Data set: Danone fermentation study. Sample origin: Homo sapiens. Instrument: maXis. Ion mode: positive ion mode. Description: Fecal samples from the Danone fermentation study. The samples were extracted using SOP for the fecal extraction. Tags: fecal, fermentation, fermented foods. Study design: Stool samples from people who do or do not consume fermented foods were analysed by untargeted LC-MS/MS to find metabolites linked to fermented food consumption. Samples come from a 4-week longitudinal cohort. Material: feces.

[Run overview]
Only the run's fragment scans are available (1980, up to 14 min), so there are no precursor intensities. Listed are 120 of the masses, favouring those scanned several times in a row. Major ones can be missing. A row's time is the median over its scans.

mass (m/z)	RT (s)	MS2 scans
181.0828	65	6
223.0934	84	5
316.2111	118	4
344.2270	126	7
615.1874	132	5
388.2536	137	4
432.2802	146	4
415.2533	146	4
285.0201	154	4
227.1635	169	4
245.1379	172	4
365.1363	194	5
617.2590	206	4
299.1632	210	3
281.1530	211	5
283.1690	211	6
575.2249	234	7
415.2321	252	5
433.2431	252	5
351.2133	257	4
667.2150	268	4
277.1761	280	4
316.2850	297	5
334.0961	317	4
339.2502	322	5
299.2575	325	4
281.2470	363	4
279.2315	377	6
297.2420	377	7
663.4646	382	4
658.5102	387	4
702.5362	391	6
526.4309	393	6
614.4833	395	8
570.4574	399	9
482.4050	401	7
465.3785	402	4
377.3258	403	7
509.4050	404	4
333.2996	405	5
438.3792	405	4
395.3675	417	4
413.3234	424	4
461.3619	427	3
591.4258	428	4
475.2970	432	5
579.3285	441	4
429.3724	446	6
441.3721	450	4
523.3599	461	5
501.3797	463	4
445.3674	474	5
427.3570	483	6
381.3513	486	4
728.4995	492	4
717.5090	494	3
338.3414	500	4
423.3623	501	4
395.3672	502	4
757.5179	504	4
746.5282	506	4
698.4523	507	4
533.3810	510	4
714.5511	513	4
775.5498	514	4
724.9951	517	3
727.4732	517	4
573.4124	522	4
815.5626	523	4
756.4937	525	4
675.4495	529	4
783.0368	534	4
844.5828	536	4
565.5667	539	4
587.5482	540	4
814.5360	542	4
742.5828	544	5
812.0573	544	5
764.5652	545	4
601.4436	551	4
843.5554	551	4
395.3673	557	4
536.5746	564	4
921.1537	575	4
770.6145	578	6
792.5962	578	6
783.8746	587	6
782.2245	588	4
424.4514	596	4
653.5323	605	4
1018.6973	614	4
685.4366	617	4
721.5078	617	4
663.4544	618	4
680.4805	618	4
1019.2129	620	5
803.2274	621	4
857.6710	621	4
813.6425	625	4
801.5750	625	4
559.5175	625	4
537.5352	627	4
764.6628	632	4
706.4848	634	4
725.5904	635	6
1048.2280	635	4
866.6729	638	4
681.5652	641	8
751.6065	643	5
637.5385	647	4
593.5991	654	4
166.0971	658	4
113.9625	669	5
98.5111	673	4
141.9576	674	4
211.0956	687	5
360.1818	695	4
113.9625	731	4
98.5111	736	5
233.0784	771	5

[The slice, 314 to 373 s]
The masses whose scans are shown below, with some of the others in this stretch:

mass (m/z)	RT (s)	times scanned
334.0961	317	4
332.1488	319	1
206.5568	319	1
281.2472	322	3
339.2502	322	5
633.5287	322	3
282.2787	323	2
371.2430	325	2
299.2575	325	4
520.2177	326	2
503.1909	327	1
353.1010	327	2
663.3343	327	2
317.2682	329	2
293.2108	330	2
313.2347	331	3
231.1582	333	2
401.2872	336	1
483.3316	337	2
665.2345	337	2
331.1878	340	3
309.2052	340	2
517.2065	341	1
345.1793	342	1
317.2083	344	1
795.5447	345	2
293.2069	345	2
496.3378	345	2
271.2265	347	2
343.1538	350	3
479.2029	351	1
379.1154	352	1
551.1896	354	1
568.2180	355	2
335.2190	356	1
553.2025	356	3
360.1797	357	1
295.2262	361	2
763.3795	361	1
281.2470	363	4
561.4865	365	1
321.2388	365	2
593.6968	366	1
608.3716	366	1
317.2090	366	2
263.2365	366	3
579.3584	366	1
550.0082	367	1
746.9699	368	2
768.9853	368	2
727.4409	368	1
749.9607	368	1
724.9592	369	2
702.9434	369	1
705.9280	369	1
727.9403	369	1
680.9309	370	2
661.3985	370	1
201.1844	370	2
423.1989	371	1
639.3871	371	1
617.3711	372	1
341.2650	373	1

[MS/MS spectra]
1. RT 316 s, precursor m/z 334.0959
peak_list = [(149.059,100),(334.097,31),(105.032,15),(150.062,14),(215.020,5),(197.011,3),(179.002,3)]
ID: Unassigned.

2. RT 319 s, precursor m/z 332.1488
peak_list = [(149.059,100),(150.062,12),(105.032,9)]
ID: Likely Diethylene glycol dibenzoate, O=C(OCCOCCOC(=O)c1ccccc1)c1ccccc1 or a close isomer (C18H18O5, [M+NH4]+). Likely class: Benzene and substituted derivatives.
Assigned peaks: 149.059 C9H9O2+ (C9H13NO3 lost)
Ranked candidates for C18H18O5 [M+NH4]+: Diethylene glycol dibenzoate, O=C(OCCOCCOC(=O)c1ccccc1)c1ccccc1, p=0.49; something else, p=0.51

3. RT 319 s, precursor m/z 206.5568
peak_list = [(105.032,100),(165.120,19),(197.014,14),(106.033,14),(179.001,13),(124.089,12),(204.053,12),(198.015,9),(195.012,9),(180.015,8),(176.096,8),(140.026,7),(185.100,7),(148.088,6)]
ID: Not annotated.

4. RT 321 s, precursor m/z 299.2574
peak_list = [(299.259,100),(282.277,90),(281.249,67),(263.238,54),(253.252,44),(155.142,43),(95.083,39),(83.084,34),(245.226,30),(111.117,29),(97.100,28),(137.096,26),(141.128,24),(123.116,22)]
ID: Composition C18H35O3+; not identified further.

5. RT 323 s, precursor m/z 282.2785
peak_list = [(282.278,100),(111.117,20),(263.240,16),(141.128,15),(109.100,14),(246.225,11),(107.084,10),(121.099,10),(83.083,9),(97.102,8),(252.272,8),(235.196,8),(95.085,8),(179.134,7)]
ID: Composition C18H36NO+; not identified further.

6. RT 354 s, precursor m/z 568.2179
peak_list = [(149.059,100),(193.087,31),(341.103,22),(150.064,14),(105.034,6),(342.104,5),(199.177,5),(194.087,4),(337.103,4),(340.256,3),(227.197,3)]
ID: Likely formula C30H30O10 ([M+NH4]+, ion C30H34NO10+). This scan alone may not settle the call.
Assigned peaks: 149.059 C9H9O2+; 341.103 C19H17O6+
Ranked candidates for C30H30O10 [M+NH4]+: O=C(OCCOCCOC(=O)c1ccccc1C(=O)OCCOCCOC(=O)c1ccccc1)c1ccccc1 (in silico), p=0.17; something else, p=0.83

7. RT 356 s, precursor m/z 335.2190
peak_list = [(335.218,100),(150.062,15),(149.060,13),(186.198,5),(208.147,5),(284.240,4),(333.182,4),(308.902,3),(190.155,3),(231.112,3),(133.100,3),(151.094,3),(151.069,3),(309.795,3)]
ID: Best ion formula, uncertain: C18H32NaO4+. This scan alone may not settle the call.

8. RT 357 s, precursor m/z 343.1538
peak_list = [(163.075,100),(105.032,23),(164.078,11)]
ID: Likely Di(propylene glycol) dibenzoate, CC(COCC(C)OC(=O)c1ccccc1)OC(=O)c1ccccc1 or a close isomer (C20H22O5, [M+H]+). Likely class: Benzene and substituted derivatives.
Assigned peaks: 163.075 C10H11O2+ (C10H12O3 lost)
Ranked candidates for C20H22O5 [M+H]+: Di(propylene glycol) dibenzoate, CC(COCC(C)OC(=O)c1ccccc1)OC(=O)c1ccccc1, p=0.34; 2-(2-benzoyloxypropoxy)propyl benzoate, CC(COC(=O)c1ccccc1)OCC(C)OC(=O)c1ccccc1, p=0.11; 3-(3-benzoyloxypropoxy)propyl benzoate, O=C(OCCCOCCCOC(=O)c1ccccc1)c1ccccc1, p=0.10; 2-(1-benzoyloxypropan-2-yloxy)propyl benzoate, CC(COC(=O)c1ccccc1)OC(C)COC(=O)c1ccccc1, p=0.09; something else, p=0.36

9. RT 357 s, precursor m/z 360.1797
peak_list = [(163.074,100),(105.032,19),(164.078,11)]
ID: Tentatively Di(propylene glycol) dibenzoate, CC(COCC(C)OC(=O)c1ccccc1)OC(=O)c1ccccc1 (C20H22O5, [M+NH4]+). Likely class: Benzene and substituted derivatives.
Assigned peaks: 105.032 C7H5O+; 163.074 C10H11O2+ (C10H15NO3 lost)
Ranked candidates for C20H22O5 [M+NH4]+: Di(propylene glycol) dibenzoate, CC(COCC(C)OC(=O)c1ccccc1)OC(=O)c1ccccc1, p=0.51; 2-(2-benzoyloxypropoxy)propyl benzoate, CC(COC(=O)c1ccccc1)OCC(C)OC(=O)c1ccccc1, p=0.14; 2-(1-benzoyloxypropan-2-yloxy)propyl benzoate, CC(COC(=O)c1ccccc1)OC(C)COC(=O)c1ccccc1, p=0.06; 3-(3-benzoyloxypropoxy)propyl benzoate, O=C(OCCCOCCCOC(=O)c1ccccc1)c1ccccc1, p=0.04; something else, p=0.25

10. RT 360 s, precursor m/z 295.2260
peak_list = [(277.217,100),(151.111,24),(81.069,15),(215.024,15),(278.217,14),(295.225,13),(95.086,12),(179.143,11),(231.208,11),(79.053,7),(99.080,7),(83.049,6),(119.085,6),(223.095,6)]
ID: Composition C18H31O3+; not identified further.
Assigned peaks: 81.069 C6H9+; 83.049 C5H7O+; 95.086 C7H11+; 99.080 C6H11O+ (C12H20O2 lost); 119.085 C9H11+ (C9H20O3 lost); 151.111 C10H15O+ (C8H16O2 lost); 179.143 C12H19O+ (C6H12O2 lost); 277.217 C18H29O2+ (H2O lost)

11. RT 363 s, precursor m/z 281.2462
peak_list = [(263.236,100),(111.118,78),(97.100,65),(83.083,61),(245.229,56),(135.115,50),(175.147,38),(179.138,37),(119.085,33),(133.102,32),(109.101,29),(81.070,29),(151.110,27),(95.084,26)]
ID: Composition C18H33O2+; not identified further. This scan alone may not settle the call.

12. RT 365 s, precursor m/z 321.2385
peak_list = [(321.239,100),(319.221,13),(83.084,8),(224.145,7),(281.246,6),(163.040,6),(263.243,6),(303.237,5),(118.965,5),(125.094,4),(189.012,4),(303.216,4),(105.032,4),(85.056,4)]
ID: Best ion formula, uncertain: C18H34NaO3+. This scan alone may not settle the call.

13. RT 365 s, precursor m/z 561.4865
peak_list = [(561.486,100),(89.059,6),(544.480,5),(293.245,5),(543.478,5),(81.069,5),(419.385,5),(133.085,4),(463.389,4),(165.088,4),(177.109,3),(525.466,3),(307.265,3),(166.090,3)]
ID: Best ion formula, uncertain: C36H65O4+.

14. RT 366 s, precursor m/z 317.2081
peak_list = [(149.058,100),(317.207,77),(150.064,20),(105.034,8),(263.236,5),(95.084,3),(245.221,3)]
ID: Best ion formula, uncertain: C18H30NaO3+. This scan alone may not settle the call.

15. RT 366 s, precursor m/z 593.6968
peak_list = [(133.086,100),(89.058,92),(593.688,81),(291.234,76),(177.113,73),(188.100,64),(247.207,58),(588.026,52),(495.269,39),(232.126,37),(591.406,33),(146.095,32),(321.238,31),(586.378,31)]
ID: Unknown.

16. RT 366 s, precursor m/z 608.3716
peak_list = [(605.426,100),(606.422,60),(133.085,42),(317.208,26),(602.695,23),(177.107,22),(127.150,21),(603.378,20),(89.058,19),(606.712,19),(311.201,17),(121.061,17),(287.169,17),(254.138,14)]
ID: Unassigned.

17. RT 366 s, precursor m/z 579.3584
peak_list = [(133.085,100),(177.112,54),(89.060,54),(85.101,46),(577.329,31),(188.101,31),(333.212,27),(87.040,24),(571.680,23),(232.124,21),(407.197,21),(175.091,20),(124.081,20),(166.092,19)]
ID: By mass alone: 89.060 C4H9O2+, 85.101 C6H13+.

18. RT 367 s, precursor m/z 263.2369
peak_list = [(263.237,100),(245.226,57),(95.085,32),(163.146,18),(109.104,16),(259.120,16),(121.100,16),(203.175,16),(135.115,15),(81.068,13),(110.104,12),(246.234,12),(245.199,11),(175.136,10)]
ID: Composition C18H31O+; not identified further.

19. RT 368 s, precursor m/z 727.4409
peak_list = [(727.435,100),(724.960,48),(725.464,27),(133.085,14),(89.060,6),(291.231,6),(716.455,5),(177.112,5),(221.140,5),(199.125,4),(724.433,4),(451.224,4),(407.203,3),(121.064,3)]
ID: By mass alone: 89.060 C4H9O2+.

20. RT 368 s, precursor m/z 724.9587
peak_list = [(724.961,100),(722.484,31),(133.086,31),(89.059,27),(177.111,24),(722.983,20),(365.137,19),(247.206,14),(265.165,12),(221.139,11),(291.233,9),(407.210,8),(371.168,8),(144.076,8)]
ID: By mass alone: 144.076 C5H10N3O2+, 133.086 C6H13O3+.

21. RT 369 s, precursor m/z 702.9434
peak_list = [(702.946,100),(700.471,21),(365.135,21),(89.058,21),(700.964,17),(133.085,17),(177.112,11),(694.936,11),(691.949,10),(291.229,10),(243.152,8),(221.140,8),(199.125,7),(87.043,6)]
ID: By mass alone: 87.043 C4H7O2+.

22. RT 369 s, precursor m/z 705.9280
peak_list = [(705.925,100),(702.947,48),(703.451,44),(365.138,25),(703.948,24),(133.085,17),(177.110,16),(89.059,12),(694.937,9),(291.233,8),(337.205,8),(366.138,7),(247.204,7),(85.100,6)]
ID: By mass alone: 89.059 C4H9O2+, 85.100 C6H13+.

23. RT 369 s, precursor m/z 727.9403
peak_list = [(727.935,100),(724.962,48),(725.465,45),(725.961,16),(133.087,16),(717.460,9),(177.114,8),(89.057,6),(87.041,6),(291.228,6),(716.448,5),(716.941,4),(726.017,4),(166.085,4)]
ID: By mass alone: 133.087 C6H13O3+.

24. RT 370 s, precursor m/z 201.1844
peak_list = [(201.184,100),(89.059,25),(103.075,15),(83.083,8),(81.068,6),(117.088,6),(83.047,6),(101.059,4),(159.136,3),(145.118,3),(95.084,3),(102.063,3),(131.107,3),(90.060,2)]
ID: Composition C12H25O2+; not identified further. Likely class: Fatty Acyls. This scan alone may not settle the call.
Assigned peaks: 101.059 C5H9O2+ (C7H16 lost); 103.075 C5H11O2+ (C7H14 lost); 131.107 C7H15O2+ (C5H10 lost); 201.184 precursor

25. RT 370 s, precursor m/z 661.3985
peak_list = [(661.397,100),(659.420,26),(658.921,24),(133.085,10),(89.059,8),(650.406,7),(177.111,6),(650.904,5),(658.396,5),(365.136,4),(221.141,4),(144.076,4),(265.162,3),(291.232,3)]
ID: By mass alone: 144.076 C5H10N3O2+.

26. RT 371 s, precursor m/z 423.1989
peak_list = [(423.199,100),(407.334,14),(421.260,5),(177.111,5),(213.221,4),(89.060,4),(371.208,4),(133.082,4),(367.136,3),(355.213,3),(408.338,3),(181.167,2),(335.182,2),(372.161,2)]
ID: Precursor loses C4H8 to 367.136. By mass alone: 89.060 C4H9O2+.

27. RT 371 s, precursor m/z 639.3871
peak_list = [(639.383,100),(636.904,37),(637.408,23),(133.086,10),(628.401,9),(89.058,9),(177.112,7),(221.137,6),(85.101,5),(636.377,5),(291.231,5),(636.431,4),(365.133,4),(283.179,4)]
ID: By mass alone: 133.086 C6H13O3+, 85.101 C6H13+.

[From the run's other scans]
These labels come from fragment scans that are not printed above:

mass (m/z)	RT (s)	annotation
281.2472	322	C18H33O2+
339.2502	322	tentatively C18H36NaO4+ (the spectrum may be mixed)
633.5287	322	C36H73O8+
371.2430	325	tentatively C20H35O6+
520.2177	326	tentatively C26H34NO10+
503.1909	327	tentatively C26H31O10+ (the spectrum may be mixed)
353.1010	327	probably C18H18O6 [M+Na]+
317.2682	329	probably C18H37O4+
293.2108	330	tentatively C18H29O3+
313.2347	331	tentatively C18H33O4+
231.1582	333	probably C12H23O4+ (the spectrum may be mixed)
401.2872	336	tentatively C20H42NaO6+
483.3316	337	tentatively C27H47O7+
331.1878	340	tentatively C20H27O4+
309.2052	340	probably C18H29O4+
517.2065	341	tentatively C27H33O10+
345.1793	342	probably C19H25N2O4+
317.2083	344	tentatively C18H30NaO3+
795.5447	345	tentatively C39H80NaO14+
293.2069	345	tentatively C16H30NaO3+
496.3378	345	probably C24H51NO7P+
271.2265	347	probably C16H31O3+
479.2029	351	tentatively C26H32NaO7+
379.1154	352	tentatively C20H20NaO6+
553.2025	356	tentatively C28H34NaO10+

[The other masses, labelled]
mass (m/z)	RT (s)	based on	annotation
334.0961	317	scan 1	no label
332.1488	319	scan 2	likely Diethylene glycol dibenzoate or an isomer, C18H18O5 [M+NH4]+, usually a lab contaminant
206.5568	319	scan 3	no label
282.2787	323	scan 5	probably C18H36NO+
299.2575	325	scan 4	probably C18H35O3+
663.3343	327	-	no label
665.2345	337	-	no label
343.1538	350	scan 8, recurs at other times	likely Di(propylene glycol) dibenzoate or an isomer, C20H22O5 [M+H]+, usually a lab contaminant (perhaps background, or a peak's tail)
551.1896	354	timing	probably [M+H]+ of the molecule that gives 568.2180 (C30H30O10)
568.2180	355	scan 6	probably C30H30O10 [M+NH4]+
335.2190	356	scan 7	tentatively C18H32NaO4+
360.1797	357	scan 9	tentatively Di(propylene glycol) dibenzoate, C20H22O5 [M+NH4]+, usually a lab contaminant
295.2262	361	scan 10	C18H31O3+
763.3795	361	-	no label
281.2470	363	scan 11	probably C18H33O2+
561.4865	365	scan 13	tentatively C36H65O4+
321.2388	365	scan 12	tentatively C18H34NaO3+
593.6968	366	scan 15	no label
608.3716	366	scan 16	no label
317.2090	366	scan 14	tentatively C18H30NaO3+
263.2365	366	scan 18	probably C18H31O+
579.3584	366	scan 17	no label
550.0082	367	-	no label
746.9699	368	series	likely a PEG-type polymer or detergent, in a series with steps of C2H4O
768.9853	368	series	likely a PEG-type polymer or detergent, in a series with steps of C2H4O
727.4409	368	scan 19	no label
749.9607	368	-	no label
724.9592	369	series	likely a PEG-type polymer or detergent, in a series with steps of C2H4O
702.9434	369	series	likely a PEG-type polymer or detergent, in a series with steps of C2H4O
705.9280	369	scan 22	no label
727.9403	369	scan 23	no label
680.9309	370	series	likely a PEG-type polymer or detergent, in a series with steps of C2H4O
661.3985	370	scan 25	no label
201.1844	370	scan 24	probably C12H25O2+
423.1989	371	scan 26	no label
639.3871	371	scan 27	no label
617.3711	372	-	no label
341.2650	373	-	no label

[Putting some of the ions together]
- At 355 s, 2 masses probably come from one molecule, C30H30O10: 568.2180 [M+NH4]+ and 551.1896 [M+H]+.